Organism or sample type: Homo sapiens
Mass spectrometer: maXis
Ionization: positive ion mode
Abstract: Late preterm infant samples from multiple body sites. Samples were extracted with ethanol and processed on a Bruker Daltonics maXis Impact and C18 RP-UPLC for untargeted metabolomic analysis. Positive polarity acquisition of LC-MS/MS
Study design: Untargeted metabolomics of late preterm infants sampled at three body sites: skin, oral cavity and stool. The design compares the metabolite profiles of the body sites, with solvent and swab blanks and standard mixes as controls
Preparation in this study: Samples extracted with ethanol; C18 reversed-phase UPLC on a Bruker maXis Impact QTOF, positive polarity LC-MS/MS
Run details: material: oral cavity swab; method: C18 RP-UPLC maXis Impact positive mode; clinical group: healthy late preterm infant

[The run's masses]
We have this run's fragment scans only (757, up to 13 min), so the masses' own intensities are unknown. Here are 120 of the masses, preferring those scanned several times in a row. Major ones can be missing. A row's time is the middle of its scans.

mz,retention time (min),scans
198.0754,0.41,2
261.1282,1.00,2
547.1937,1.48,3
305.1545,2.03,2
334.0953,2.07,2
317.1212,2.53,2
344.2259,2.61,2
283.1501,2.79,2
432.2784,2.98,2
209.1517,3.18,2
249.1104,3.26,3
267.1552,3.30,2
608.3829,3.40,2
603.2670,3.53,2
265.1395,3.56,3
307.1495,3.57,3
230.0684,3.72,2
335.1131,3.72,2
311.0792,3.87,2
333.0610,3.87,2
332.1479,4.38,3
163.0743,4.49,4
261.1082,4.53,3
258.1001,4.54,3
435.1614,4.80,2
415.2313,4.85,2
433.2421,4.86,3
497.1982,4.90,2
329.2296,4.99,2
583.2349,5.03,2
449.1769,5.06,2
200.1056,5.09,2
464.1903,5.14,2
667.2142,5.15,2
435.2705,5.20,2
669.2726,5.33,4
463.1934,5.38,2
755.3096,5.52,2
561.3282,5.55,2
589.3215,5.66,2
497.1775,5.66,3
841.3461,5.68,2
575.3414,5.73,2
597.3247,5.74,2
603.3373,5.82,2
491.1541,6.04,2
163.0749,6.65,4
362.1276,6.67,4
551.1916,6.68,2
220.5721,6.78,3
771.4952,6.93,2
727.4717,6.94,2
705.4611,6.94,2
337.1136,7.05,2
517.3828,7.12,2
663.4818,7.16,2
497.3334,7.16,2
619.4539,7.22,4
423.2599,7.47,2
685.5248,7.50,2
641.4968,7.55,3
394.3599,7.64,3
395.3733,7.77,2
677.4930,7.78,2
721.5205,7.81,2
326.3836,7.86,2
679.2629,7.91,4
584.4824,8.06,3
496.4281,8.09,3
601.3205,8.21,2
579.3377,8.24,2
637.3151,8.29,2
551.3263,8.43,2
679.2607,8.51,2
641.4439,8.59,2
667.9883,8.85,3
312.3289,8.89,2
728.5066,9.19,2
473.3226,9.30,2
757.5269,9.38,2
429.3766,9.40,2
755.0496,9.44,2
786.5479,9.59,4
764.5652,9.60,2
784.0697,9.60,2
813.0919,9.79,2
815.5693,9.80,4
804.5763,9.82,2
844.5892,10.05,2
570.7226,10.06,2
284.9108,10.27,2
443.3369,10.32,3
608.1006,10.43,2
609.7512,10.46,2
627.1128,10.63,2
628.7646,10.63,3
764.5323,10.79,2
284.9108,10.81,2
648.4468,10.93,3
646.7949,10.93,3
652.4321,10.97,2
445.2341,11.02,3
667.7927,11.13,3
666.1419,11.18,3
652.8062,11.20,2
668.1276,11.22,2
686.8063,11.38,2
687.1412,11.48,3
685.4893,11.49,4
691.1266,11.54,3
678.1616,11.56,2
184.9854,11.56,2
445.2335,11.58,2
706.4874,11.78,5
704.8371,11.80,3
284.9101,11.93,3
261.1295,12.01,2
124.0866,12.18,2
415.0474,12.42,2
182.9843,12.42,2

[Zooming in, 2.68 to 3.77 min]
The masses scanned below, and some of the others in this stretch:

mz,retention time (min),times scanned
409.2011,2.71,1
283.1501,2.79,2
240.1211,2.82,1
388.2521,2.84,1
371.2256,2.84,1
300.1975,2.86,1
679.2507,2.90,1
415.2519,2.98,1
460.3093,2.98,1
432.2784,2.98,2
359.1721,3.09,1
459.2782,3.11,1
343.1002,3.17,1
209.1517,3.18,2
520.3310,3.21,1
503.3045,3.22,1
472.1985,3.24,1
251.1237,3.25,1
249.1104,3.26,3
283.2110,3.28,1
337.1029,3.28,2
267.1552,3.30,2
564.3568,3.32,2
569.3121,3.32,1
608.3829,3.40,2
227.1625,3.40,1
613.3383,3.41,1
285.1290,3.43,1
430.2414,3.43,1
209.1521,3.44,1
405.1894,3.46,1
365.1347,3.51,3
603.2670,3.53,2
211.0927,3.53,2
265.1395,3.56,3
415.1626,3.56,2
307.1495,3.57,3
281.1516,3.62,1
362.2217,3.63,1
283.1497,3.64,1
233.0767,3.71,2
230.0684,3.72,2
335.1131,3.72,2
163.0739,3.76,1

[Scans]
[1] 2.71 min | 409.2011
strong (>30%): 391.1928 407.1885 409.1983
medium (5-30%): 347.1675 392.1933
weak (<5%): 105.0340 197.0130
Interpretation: Candidate ion formulas, none certain: C24H26N4NaO+, score 0.11. Losses from the precursor: H2O to 391.1928.

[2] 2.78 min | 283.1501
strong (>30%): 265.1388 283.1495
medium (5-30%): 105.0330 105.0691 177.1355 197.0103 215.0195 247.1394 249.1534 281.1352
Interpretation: Candidate ion formulas, none certain: C10H23N2O7+, score 0.76. The first would be C10H22N2O7 as [M+H]+. Assuming C10H23N2O7+: peaks explained: 265.1388 C10H21N2O6+, 105.0691 C8H9+, 105.0330 C7H5O+. Losses from the precursor: H2O to 265.1388.

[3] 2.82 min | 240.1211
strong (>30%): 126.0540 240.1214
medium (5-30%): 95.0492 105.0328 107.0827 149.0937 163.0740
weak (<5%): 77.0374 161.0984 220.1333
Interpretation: Likely formula C12H17NO4 ([M+H]+, ion C12H18NO4+).
Peak formulas, by exact mass: m/z 240.1214 C12H18NO4+ (precursor) | m/z 163.0740 C10H11O2+ loss of C2H7NO2 | m/z 126.0540 C6H8NO2+ loss of C6H10O2 | m/z 105.0328 C7H5O+ loss of C5H13NO3 | m/z 95.0492 C6H7O+ loss of C6H11NO3 | m/z 77.0374 C6H5+ loss of C6H13NO4

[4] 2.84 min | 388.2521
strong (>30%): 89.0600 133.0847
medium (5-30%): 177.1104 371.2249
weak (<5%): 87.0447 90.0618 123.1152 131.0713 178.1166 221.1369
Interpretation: Likely Octaethylene glycol, OCCOCCOCCOCCOCCOCCOCCOCCO (C16H34O9, [M+NH4]+). Likely class: Organooxygen compounds.
Ranked candidates for C16H34O9 [M+NH4]+: 0.89 Octaethylene glycol, OCCOCCOCCOCCOCCOCCOCCOCCO | 0.11 something else
Peak formulas, by exact mass: m/z 371.2249 C16H35O9+ loss of NH3 | m/z 177.1104 C8H17O4+ from *CCOCCOCCOCCO | m/z 133.0847 C6H13O3+ from *CCOCCOCCO | m/z 89.0600 C4H9O2+ from *CCOCCO

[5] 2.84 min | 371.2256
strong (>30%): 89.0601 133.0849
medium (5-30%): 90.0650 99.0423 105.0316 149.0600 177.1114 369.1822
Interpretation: Appears at about the same time as scan 4, and together they fit one molecule, C16H34O9, as [M+NH4]+ there and [M+H]+ here. Likely Octaethylene glycol, OCCOCCOCCOCCOCCOCCOCCOCCO (C16H34O9, [M+H]+). Likely class: Organooxygen compounds.
Ranked candidates for C16H34O9 [M+H]+: 0.90 Octaethylene glycol, OCCOCCOCCOCCOCCOCCOCCOCCO | 0.10 something else
Peak formulas, by exact mass: m/z 177.1114 C8H17O4+ from *CCOCCOCCOCCO | m/z 149.0600 C9H9O2+ | m/z 133.0849 C6H13O3+ from *CCOCCOCCO | m/z 99.0423 C5H7O2+ | m/z 89.0601 C4H9O2+ from *CCOCCO

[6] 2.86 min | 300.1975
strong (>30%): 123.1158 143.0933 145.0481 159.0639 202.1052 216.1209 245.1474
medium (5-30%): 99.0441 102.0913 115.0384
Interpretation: Not annotated.

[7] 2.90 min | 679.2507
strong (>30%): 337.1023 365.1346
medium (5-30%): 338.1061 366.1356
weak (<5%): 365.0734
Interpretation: Candidate ion formulas, none certain: C29H43O18+, score 0.10.

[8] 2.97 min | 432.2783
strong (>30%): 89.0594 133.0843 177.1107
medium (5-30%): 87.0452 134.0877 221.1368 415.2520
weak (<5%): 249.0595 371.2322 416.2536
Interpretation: Likely Nonaethylene glycol, OCCOCCOCCOCCOCCOCCOCCOCCOCCO (C18H38O10, [M+NH4]+). Likely class: Organooxygen compounds.
Ranked candidates for C18H38O10 [M+NH4]+: 0.87 Nonaethylene glycol, OCCOCCOCCOCCOCCOCCOCCOCCOCCO | 0.13 something else
Peak formulas, by exact mass: m/z 415.2520 C18H39O10+ loss of NH3 | m/z 221.1368 C10H21O5+ from *CCOCCOCCOCCOCCO | m/z 177.1107 C8H17O4+ from *CCOCCOCCOCCO | m/z 133.0843 C6H13O3+ from *CCOCCOCCO | m/z 89.0594 C4H9O2+ from *CCOCCO | m/z 87.0452 C4H7O2+

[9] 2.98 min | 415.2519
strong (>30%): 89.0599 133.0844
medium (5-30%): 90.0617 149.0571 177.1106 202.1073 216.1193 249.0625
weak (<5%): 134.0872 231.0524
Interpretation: Appears at about the same time as scan 8, and together they fit one molecule, C18H38O10, as [M+NH4]+ there and [M+H]+ here. Likely Nonaethylene glycol, OCCOCCOCCOCCOCCOCCOCCOCCOCCO (C18H38O10, [M+H]+). This scan alone may not settle the call.
Ranked candidates for C18H38O10 [M+H]+: 0.76 Nonaethylene glycol, OCCOCCOCCOCCOCCOCCOCCOCCOCCO | 0.24 something else
Peak formulas, by exact mass: m/z 177.1106 C8H17O4+ from *CCOCCOCCOCCO | m/z 133.0844 C6H13O3+ from *CCOCCOCCO | m/z 89.0599 C4H9O2+ from *CCOCCO

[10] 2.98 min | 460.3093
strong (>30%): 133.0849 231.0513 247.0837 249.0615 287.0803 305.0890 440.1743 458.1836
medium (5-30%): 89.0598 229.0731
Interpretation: Tentative composition C20H46NO10+. This scan alone may not settle the call. Much of the strong signal is not assigned to this ion.

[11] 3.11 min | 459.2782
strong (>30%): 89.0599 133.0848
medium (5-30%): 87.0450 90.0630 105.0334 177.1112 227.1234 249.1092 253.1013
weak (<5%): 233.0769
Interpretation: Likely decaethylene glycol, OCCOCCOCCOCCOCCOCCOCCOCCOCCOCCO (C20H42O11, [M+H]+). Likely class: Organooxygen compounds.
Ranked candidates for C20H42O11 [M+H]+: 0.89 decaethylene glycol, OCCOCCOCCOCCOCCOCCOCCOCCOCCOCCO | 0.11 something else
Peak formulas, by exact mass: m/z 177.1112 C8H17O4+ from *CCOCCOCCOCCO | m/z 133.0848 C6H13O3+ from *CCOCCOCCO | m/z 105.0334 C7H5O+ | m/z 89.0599 C4H9O2+ from *CCOCCO | m/z 87.0450 C4H7O2+

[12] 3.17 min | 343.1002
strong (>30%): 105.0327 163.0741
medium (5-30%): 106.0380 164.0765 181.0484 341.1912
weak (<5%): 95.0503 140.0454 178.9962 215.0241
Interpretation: Likely formula C15H20O10 ([M+H-H2O]+, ion C15H19O9+). This scan alone may not settle the call.
Ranked candidates: 0.49 COc1cc(C(=O)OCC2OC(O)C(O)C(O)C2O)cc(OC)c1O as [M+H-H2O]+ | 0.08 Benzoic acid + 1O, 2MeO, O-Hex, COc1cc(C(=O)OC2OC(CO)C(O)C(O)C2O)cc(OC)c1O as [M+H-H2O]+ | 0.03 COc1cc2cc(OC)c1OC1OC(COC2=O)C(O)C(O)C1O as [M+H]+ | 0.40 something else
Peak formulas, by exact mass: m/z 181.0484 C9H9O4+ loss of C6H10O5 | m/z 163.0741 C10H11O2+ loss of C5H8O7 | m/z 105.0327 C7H5O+

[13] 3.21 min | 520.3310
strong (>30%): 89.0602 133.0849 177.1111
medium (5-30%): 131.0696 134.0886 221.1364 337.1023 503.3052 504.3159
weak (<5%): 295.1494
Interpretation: undecaethylene glycol, OCCOCCOCCOCCOCCOCCOCCOCCOCCOCCOCCO; C22H46O12, [M+NH4]+. No standard was run. Likely class: Organooxygen compounds.
Ranked candidates for C22H46O12 [M+NH4]+: 0.93 undecaethylene glycol, OCCOCCOCCOCCOCCOCCOCCOCCOCCOCCOCCO | 0.07 something else
Peak formulas, by exact mass: m/z 503.3052 C22H47O12+ loss of NH3 | m/z 221.1364 C10H21O5+ from *CCOCCOCCOCCOCCO | m/z 177.1111 C8H17O4+ from *CCOCCOCCOCCO | m/z 133.0849 C6H13O3+ from *CCOCCOCCO | m/z 131.0696 C6H11O3+ | m/z 89.0602 C4H9O2+ from *CCOCCO

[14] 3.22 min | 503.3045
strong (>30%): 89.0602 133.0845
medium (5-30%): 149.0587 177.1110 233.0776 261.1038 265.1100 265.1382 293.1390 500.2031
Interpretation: Appears at about the same time as scan 13, and the two masses fit one molecule, C22H46O12, as [M+NH4]+ there and [M+H]+ here. [M+H]+ of C22H46O12; best candidate, uncertain: undecaethylene glycol, OCCOCCOCCOCCOCCOCCOCCOCCOCCOCCOCCO. Likely class: Organooxygen compounds.
Ranked candidates for C22H46O12 [M+H]+: 0.57 undecaethylene glycol, OCCOCCOCCOCCOCCOCCOCCOCCOCCOCCOCCO | 0.43 something else
Peak formulas, by exact mass: m/z 265.1100 C14H17O5+ | m/z 177.1110 C8H17O4+ | m/z 149.0587 C9H9O2+ | m/z 133.0845 C6H13O3+ | m/z 89.0602 C4H9O2+

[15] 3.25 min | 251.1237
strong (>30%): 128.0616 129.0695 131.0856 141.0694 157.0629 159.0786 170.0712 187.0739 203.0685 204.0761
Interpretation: Unassigned.

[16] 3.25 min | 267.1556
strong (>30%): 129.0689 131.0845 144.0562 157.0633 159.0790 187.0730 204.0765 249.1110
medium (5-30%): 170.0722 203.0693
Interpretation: Tentative composition C13H24NaO4+. This scan alone may not settle the call.

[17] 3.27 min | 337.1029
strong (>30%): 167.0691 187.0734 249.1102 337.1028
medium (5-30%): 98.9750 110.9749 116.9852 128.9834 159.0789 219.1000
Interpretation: Reads as calcium adduct ion (CaC11H23NO8+).

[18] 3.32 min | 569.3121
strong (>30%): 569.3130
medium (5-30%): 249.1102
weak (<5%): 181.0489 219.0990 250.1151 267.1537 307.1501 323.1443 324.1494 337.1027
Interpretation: Likely dodecaethylene glycol, OCCOCCOCCOCCOCCOCCOCCOCCOCCOCCOCCOCCO (C24H50O13, [M+Na]+). This ion alone may not settle the call.

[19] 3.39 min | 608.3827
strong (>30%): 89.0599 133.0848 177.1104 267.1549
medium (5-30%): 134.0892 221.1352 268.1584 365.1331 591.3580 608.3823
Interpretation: Ion formula C26H58NO14+; adduct and structure open. Likely class: Organooxygen compounds.
Peak formulas, by exact mass: m/z 608.3823 C26H58NO14+ (precursor) | m/z 591.3580 C26H55O14+ loss of NH3 | m/z 365.1331 C11H25O13+ | m/z 221.1352 C17H17+ | m/z 177.1104 C8H17O4+ | m/z 133.0848 C6H13O3+ | m/z 89.0599 C4H9O2+

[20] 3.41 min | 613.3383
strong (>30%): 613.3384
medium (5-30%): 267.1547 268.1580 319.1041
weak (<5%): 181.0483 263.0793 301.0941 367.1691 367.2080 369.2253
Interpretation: Likely HO-PEG13-OH, OCCOCCOCCOCCOCCOCCOCCOCCOCCOCCOCCOCCOCCO (C26H54O14, [M+Na]+). This ion alone may not settle the call.
Peak formulas, by exact mass: m/z 613.3384 C26H54NaO14+ (precursor) | m/z 301.0941 C13H17O8+ | m/z 263.0793 C10H15O8+

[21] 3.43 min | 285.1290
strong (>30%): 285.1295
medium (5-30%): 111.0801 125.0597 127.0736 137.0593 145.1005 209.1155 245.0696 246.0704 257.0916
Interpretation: Ion formula C12H22NaO6+; adduct and structure open. This ion alone may not settle the call.
Peak formulas, by exact mass: m/z 285.1295 C12H22NaO6+ (precursor) | m/z 127.0736 C5H12NaO2+ loss of C7H10O4 | m/z 125.0597 C7H9O2+

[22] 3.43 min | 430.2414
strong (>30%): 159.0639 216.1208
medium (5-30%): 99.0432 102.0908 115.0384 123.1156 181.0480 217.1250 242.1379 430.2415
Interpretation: Ion formula C21H36NO8+; adduct and structure open. Much of the strong signal is not assigned to this ion.

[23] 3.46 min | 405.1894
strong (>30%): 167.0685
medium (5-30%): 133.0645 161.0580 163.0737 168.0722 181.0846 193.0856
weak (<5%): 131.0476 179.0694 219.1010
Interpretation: Ion formula C22H29O7+; adduct and structure open. Much of the strong signal is not assigned to this ion.

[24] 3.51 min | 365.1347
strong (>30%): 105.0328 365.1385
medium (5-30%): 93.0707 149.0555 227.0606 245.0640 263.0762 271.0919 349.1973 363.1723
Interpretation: Tentative composition C20H22NaO5+. This scan alone may not settle the call.

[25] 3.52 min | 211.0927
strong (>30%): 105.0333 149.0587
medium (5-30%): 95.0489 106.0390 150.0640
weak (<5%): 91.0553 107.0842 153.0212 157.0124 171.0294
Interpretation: [M+Na]+ of C9H16O4; best candidate, uncertain: Azelaic acid, O=C(O)CCCCCCCC(=O)O. This ion alone may not settle the call.
Peak formulas, by exact mass: m/z 105.0333 C7H5O+ | m/z 95.0489 C6H7O+ | m/z 91.0553 C7H7+

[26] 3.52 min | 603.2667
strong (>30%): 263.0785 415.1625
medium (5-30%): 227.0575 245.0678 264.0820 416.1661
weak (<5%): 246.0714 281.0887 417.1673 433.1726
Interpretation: Candidate ion formulas, none certain: C28H43O14+, score 0.26.

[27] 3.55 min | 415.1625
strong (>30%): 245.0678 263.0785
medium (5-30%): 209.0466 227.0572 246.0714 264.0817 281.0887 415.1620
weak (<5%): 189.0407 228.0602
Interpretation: Tentative composition C19H27O10+. May be an in-source fragment.
Peak formulas, by exact mass: m/z 415.1620 C19H27O10+ (precursor) | m/z 281.0887 C10H17O9+ loss of C9H10O | m/z 263.0785 C10H15O8+ loss of C9H12O2 | m/z 245.0678 C10H13O7+ loss of C9H14O3 | m/z 227.0572 C10H11O6+ loss of C9H16O4 | m/z 209.0466 C10H9O5+

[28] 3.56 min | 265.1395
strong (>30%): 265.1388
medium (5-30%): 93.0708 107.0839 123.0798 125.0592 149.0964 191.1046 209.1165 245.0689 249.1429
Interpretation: Likely formula C13H22O4 ([M+Na]+, ion C13H22NaO4+).
Peak formulas, by exact mass: m/z 265.1388 C13H22NaO4+ (precursor) | m/z 191.1046 C10H16NaO2+ loss of C3H6O2 | m/z 149.0964 C10H13O+ | m/z 93.0708 C7H9+ loss of C6H13NaO4

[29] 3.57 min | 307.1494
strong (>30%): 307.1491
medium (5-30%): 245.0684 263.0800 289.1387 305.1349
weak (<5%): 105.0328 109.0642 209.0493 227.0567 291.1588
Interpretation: Tentative composition C15H24NaO5+.

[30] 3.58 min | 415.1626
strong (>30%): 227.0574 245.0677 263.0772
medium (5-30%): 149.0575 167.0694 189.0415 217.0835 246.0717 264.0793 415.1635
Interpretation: Candidate ion formulas, none certain: C20H23N4O6+, score 0.13.

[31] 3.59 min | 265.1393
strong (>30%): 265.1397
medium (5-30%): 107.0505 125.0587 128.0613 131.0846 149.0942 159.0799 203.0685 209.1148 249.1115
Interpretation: Likely formula C13H22O4 ([M+Na]+, ion C13H22NaO4+). This scan alone may not settle the call.
Peak formulas, by exact mass: m/z 265.1397 C13H22NaO4+ (precursor) | m/z 249.1115 C12H18NaO4+ loss of CH4 | m/z 209.1148 C10H18NaO3+ loss of C3H4O | m/z 149.0942 C8H14NaO+ loss of C5H8O3 | m/z 107.0505 C7H7O+

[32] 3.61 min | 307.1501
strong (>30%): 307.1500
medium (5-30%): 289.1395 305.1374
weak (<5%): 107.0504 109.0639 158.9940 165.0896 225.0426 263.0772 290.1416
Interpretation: Tentative composition C15H24NaO5+. This scan alone may not settle the call.

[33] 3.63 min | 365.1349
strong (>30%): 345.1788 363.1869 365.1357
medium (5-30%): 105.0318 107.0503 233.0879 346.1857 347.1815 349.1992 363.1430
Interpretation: Tentative composition C20H22NaO5+. This scan alone may not settle the call.

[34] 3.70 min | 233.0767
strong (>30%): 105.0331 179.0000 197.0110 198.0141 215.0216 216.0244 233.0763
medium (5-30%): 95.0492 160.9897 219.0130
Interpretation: Ion formula C11H14NaO4+; adduct and structure open. This ion alone may not settle the call. Much of the strong signal is not assigned to this ion.

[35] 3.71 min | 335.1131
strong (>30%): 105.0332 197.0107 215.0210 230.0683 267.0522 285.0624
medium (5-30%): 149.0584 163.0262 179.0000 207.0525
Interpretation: Reads as metal adduct ion.

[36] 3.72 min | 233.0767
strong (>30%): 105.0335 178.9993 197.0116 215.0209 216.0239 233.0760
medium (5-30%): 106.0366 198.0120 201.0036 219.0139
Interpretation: Ion formula C11H14NaO4+; adduct and structure open. This ion alone may not settle the call. Much of the strong signal is not assigned to this ion.

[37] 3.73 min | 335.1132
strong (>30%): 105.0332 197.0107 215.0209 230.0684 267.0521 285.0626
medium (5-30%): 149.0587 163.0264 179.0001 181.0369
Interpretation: Reads as metal adduct ion.

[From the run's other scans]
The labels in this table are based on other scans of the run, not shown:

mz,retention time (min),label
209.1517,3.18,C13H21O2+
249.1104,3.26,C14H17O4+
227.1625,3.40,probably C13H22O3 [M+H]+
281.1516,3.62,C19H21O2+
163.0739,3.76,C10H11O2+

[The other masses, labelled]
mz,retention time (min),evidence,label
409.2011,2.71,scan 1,unlabelled
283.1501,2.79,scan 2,unlabelled
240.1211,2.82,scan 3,probably C12H17NO4 [M+H]+
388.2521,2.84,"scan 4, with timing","probably [M+NH4]+ of the molecule that gives 371.2256 (likely Octaethylene glycol), usually a lab contaminant"
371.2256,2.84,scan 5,"likely Octaethylene glycol, C16H34O9 [M+H]+, usually a lab contaminant"
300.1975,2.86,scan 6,unlabelled
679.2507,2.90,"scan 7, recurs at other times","unlabelled (perhaps background, or a peak's tail)"
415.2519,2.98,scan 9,"likely Nonaethylene glycol, C18H38O10 [M+H]+, usually a lab contaminant"
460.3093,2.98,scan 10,tentatively C20H46NO10+ (the spectrum may be mixed)
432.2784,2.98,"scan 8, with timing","probably [M+NH4]+ of the molecule that gives 415.2519 (likely Nonaethylene glycol), usually a lab contaminant"
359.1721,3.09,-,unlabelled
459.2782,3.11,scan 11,"likely decaethylene glycol, C20H42O11 [M+H]+, usually a lab contaminant"
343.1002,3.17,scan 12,probably C15H20O10 [M+H-H2O]+
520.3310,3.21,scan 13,"undecaethylene glycol, C22H46O12 [M+NH4]+, usually a lab contaminant"
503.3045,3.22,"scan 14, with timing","probably [M+H]+ of the molecule that gives 520.3310 (undecaethylene glycol), usually a lab contaminant"
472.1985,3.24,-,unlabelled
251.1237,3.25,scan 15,unlabelled
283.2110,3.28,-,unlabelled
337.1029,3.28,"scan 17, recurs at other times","probably a calcium adduct ion (perhaps background, or a peak's tail)"
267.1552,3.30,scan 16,tentatively C13H24NaO4+
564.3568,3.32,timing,"probably [M+NH4]+ of the molecule that gives 569.3121 (likely dodecaethylene glycol), usually a lab contaminant"
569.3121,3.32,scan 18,"likely dodecaethylene glycol, C24H50O13 [M+Na]+, usually a lab contaminant"
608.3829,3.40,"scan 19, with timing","probably [M+NH4]+ of the molecule that gives 613.3383 (likely HO-PEG13-OH), usually a lab contaminant"
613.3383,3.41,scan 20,"likely HO-PEG13-OH, C26H54O14 [M+Na]+, usually a lab contaminant"
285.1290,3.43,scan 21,probably C12H22NaO6+
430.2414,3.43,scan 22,probably C21H36NO8+ (the spectrum may be mixed)
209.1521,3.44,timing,probably [M+H-H2O]+ of the molecule that gives 227.1625 (C13H22O3)
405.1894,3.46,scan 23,probably C22H29O7+ (the spectrum may be mixed)
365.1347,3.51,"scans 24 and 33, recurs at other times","tentatively C20H22NaO5+ (perhaps background, or a peak's tail)"
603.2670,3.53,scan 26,unlabelled
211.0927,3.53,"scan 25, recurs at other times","tentatively Azelaic acid, C9H16O4 [M+Na]+ (perhaps background, or a peak's tail)"
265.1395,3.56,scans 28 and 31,probably C13H22O4 [M+Na]+
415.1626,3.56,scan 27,tentatively C19H27O10+
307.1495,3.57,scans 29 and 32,tentatively C15H24NaO5+
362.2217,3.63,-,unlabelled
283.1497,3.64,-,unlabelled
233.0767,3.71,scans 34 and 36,probably C11H14NaO4+ (the spectrum may be mixed)
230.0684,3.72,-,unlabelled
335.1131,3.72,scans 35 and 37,probably a metal adduct ion

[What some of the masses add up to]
- At 2.84 min, 2 masses probably come from one molecule, likely Octaethylene glycol (C16H34O9), usually a lab contaminant: 371.2256 [M+H]+ and 388.2521 [M+NH4]+.
- At 2.98 min, 2 masses probably come from one molecule, likely Nonaethylene glycol (C18H38O10), usually a lab contaminant: 415.2519 [M+H]+ and 432.2784 [M+NH4]+.
- At 3.21 min, 2 masses probably come from one molecule, undecaethylene glycol (C22H46O12), usually a lab contaminant: 520.3310 [M+NH4]+ and 503.3045 [M+H]+.
- At 3.32 min, 2 masses probably come from one molecule, likely dodecaethylene glycol (C24H50O13), usually a lab contaminant: 569.3121 [M+Na]+ and 564.3568 [M+NH4]+.
- At 3.40 min, 2 masses probably come from one molecule, C13H22O3: 227.1625 [M+H]+ and 209.1521 [M+H-H2O]+.
- At 3.41 min, 2 masses probably come from one molecule, likely HO-PEG13-OH (C26H54O14), usually a lab contaminant: 613.3383 [M+Na]+ and 608.3829 [M+NH4]+.